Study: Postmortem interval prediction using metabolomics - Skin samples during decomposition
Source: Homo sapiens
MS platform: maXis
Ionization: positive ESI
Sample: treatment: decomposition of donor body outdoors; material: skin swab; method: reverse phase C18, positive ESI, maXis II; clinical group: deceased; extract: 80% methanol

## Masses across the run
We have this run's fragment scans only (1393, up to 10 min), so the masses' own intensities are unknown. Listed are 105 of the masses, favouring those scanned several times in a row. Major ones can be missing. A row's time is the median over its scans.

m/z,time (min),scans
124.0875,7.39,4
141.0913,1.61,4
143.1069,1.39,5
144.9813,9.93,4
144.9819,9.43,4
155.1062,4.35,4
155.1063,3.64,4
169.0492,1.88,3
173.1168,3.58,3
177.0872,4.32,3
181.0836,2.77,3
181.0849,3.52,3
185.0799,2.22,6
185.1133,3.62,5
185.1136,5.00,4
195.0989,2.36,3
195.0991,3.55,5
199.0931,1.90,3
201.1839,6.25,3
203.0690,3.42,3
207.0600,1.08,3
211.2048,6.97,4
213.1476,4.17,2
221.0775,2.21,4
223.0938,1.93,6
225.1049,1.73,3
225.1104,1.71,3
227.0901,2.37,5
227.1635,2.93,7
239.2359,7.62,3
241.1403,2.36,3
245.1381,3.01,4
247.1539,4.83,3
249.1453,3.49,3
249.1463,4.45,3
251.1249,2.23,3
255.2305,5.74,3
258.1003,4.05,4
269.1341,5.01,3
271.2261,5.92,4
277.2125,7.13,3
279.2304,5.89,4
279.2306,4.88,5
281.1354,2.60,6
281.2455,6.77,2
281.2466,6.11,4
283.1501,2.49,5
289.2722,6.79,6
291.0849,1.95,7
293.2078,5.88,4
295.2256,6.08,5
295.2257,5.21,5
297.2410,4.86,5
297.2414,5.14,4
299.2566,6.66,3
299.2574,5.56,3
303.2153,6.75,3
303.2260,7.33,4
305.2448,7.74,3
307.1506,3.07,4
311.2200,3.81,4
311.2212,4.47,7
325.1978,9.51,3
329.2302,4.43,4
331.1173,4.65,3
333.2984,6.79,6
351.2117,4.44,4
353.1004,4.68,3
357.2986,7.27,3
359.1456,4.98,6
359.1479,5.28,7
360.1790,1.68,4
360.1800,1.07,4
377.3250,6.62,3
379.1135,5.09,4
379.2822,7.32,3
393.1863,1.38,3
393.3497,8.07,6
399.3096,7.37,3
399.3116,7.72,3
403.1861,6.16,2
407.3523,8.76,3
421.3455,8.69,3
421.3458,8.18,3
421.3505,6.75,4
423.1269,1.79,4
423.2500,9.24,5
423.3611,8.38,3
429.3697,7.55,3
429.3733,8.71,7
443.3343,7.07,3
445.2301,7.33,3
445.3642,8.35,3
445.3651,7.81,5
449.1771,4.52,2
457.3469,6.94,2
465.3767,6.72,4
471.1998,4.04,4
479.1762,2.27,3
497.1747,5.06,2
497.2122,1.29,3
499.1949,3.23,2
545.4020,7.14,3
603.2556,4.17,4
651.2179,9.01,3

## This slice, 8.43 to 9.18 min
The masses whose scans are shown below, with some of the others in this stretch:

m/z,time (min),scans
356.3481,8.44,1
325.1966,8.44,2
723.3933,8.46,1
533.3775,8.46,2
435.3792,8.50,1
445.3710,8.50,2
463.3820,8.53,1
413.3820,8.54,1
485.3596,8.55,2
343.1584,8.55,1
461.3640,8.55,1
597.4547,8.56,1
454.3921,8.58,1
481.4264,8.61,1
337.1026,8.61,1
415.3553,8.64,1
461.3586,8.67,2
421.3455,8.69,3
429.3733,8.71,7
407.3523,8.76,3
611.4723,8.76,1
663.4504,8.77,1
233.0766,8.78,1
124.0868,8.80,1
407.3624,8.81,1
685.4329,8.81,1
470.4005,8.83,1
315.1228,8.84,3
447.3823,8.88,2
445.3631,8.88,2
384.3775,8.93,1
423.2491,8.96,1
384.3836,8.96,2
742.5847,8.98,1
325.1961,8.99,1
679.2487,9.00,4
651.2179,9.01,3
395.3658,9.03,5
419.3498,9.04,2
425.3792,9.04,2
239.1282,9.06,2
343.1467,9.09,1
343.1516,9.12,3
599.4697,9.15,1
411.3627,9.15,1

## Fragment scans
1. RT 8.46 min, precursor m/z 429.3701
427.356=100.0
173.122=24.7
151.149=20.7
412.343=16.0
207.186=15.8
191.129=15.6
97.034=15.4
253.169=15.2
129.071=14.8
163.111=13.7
Composition C29H49O2+; not identified further. This scan alone may not settle the call.

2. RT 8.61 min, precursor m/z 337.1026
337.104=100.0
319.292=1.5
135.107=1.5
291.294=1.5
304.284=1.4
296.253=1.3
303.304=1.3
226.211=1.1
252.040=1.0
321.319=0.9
Best ion formula, uncertain: C18H18NaO5+. Another ion of the same compound would help confirm this.

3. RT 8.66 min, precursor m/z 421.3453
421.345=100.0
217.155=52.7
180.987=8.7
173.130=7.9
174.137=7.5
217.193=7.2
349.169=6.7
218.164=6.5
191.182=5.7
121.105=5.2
Composition C30H45O+; not identified further. This scan alone may not settle the call.

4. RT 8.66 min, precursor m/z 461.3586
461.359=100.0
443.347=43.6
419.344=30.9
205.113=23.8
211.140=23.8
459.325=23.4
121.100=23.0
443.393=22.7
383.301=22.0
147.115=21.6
Mass differences fit H2O to 443.347.

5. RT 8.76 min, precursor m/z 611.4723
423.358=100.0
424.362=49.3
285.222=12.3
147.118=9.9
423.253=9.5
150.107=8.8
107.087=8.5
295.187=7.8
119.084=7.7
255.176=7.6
C39H63O5+; most likely C39H62O5 as [M+H]+. No structure assigned. This scan alone may not settle the call.
Peak formulas, by exact mass:
m/z 423.358 C30H47O+ (C9H16O4 lost)
m/z 285.222 C20H29O+
m/z 255.176 C18H23O+
m/z 147.118 C11H15+
m/z 119.084 C9H11+
m/z 107.087 C8H11+

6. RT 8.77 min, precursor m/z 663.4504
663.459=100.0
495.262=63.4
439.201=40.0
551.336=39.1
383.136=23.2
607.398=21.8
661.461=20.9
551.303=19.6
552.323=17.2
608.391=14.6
C42H64O4P+; most likely C42H63O4P as [M+H]+. No structure assigned.

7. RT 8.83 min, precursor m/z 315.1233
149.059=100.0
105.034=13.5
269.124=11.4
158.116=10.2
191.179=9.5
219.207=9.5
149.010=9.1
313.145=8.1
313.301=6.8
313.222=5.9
[M+H]+ of C18H18O5; best candidate, uncertain: Diethylene glycol dibenzoate, O=C(OCCOCCOC(=O)c1ccccc1)c1ccccc1.
Ranked candidates for C18H18O5 [M+H]+:
Diethylene glycol dibenzoate, O=C(OCCOCCOC(=O)c1ccccc1)c1ccccc1 0.70
not listed 0.30
Peak formulas, by exact mass:
m/z 149.059 C9H9O2+ (C9H10O3 lost)
m/z 105.034 C7H5O+

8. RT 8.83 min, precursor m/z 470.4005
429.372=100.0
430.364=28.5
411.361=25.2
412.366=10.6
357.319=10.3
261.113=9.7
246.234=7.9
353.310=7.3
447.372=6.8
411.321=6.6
Tentative formulas, best first: C31H52NO2+ 0.50. Top candidate: [M+H]+ of C31H51NO2. If C31H52NO2+: assigned ions: 430.364 C28H48NO2+, 429.372 C29H49O2+, 411.361 C29H47O+, 357.319 C25H41O+.

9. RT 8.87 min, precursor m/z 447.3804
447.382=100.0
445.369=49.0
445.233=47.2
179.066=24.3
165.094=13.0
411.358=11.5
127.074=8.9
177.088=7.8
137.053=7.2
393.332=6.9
Best ion formula, uncertain: C29H51O3+. This scan alone may not settle the call.

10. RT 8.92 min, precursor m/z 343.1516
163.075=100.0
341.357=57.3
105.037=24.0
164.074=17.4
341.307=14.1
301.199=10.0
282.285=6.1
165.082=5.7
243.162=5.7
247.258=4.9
[M+H]+ of C20H22O5; probably Di(propylene glycol) dibenzoate, CC(COCC(C)OC(=O)c1ccccc1)OC(=O)c1ccccc1 or a near isomer. Much of the strong signal is not assigned to this ion.

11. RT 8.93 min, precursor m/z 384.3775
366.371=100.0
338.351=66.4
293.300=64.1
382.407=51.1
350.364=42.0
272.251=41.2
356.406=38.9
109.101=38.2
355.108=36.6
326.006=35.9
Mass differences fit H2O to 366.371.

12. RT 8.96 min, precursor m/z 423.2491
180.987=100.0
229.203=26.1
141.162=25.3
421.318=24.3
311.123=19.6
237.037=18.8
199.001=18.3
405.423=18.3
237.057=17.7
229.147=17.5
Best ion formula, uncertain: C20H40O7P+. This scan alone may not settle the call. Much of the strong signal is not assigned to this ion.

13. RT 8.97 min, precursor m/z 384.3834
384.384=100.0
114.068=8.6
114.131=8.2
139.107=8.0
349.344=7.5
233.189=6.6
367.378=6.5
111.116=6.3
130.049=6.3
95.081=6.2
Best ion formula, uncertain: C24H50NO2+.

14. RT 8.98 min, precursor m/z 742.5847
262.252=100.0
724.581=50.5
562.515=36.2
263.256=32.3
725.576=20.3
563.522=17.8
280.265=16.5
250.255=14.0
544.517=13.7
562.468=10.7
C42H80NO9+; most likely C42H79NO9 as [M+H]+. No structure assigned. Likely class: Sphingolipids.
Peak formulas, by exact mass:
m/z 724.581 C42H78NO8+ (H2O lost)
m/z 563.522 C40H67O+
m/z 562.515 C36H68NO3+ (C6H12O6 lost)
m/z 562.468 C31H64NO7+ (C11H16O2 lost)
m/z 280.265 C18H34NO+
m/z 262.252 C18H32N+
m/z 250.255 C17H32N+

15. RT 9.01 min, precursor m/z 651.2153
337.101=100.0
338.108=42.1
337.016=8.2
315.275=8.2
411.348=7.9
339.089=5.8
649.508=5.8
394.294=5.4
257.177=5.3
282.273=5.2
Composition C36H36NaO10+; not identified further. This scan alone may not settle the call.
Peak formulas, by exact mass:
m/z 339.089 C19H15O6+
m/z 257.177 C14H25O4+

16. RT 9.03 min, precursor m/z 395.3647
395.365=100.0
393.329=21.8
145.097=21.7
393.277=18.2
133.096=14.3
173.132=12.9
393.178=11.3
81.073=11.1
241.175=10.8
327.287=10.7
Best ion formula, uncertain: C29H47+. This scan alone may not settle the call. Much of the strong signal is not assigned to this ion.

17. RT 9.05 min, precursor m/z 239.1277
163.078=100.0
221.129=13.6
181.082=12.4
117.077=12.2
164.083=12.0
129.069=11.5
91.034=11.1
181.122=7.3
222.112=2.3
Composition C13H19O4+; not identified further. This scan alone may not settle the call. Much of the strong signal is not assigned to this ion.

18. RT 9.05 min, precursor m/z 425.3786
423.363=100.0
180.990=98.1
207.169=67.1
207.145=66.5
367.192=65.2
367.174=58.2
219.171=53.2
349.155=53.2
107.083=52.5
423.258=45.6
Best ion formula, uncertain: C30H49O+. This scan alone may not settle the call. Much of the strong signal is not assigned to this ion.

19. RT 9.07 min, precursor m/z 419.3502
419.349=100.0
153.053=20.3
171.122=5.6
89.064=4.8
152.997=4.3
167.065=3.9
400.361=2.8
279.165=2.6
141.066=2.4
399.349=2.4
Best ion formula, uncertain: C27H47O3+. This scan alone may not settle the call.

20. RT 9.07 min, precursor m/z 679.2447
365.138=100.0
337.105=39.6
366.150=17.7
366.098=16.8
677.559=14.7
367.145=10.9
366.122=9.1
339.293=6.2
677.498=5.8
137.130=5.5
Best ion formula, uncertain: C35H35N8O5S+.
Ranked candidates for C35H34N8O5S [M+H]+:
[C-]#[N+]C(=Cc1cc2c(s1)-c1ccc(N(C)CCOC(=O)NCc3ccc(COc4nc(N)nc5nc[nH]c45)cc3)cc1C2(C)C)C(=O)OC 0.20
COC(=O)C(C#N)=Cc1cc2c(s1)-c1ccc(N(C)CCOC(=O)NCc3ccc(COc4nc(N)nc5nc[nH]c45)cc3)cc1C2(C)C 0.10
not listed 0.70

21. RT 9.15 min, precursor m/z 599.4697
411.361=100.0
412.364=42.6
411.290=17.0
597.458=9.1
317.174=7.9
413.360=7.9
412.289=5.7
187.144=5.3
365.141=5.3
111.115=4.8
Best ion formula, uncertain: C38H63O5+. This scan alone may not settle the call.
Ranked candidates for C38H62O5 [M+H]+:
CCC(CCC(C)C1CCC2C3C(=O)C=C4CC(OC(=O)CCCCCCCC(=O)O)CCC4(C)C3CCC12C)C(C)C (in silico) 0.10
not listed 0.90
Peak formulas, by exact mass:
m/z 413.360 C25H49O4+ (C13H14O lost)
m/z 411.361 C29H47O+ (C9H16O4 lost)
m/z 411.290 C27H39O3+ (C11H24O2 lost)
m/z 317.174 C19H25O4+

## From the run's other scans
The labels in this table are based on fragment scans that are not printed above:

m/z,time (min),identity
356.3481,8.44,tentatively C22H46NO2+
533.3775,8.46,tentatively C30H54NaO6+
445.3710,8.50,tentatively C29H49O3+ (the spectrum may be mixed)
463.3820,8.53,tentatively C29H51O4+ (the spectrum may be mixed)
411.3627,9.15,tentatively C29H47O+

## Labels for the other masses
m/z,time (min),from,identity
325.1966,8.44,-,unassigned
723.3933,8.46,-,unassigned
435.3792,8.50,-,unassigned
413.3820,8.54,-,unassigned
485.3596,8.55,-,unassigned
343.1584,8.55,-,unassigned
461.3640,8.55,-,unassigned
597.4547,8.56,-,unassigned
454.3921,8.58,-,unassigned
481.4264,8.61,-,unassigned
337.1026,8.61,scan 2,tentatively C18H18NaO5+
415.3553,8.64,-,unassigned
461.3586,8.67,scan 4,unassigned
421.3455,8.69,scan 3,probably C30H45O+
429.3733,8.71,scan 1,probably C29H49O2+
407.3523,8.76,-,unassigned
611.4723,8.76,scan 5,probably C39H62O5 [M+H]+
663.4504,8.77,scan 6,probably C42H63O4P [M+H]+
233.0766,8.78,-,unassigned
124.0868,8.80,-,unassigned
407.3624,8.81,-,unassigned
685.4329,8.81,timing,probably [M+Na]+ of the molecule that gives 663.4504 (C42H63O4P)
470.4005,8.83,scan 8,unassigned
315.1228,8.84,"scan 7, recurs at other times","tentatively Diethylene glycol dibenzoate, C18H18O5 [M+H]+, usually a lab contaminant (perhaps background, or a peak's tail)"
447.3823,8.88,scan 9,tentatively C29H51O3+
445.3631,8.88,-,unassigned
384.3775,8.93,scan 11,unassigned
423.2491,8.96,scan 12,tentatively C20H40O7P+ (the spectrum may be mixed)
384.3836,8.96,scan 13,tentatively C24H50NO2+
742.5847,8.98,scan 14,probably C42H79NO9 [M+H]+
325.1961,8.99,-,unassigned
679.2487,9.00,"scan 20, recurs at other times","tentatively C35H35N8O5S+ (perhaps background, or a peak's tail)"
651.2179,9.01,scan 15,probably C36H36NaO10+
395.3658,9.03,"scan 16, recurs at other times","tentatively C29H47+ (the spectrum may be mixed) (perhaps background, or a peak's tail)"
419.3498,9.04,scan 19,tentatively C27H47O3+
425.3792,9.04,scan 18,tentatively C30H49O+ (the spectrum may be mixed)
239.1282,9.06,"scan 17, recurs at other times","probably C13H19O4+ (the spectrum may be mixed) (perhaps background, or a peak's tail)"
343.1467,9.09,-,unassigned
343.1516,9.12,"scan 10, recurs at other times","likely Di(propylene glycol) dibenzoate or an isomer, C20H22O5 [M+H]+ (the spectrum may be mixed), usually a lab contaminant (perhaps background, or a peak's tail)"
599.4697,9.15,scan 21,tentatively C38H63O5+

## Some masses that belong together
- At 8.77 min, 2 masses probably come from one molecule, C42H63O4P: 663.4504 [M+H]+ and 685.4329 [M+Na]+.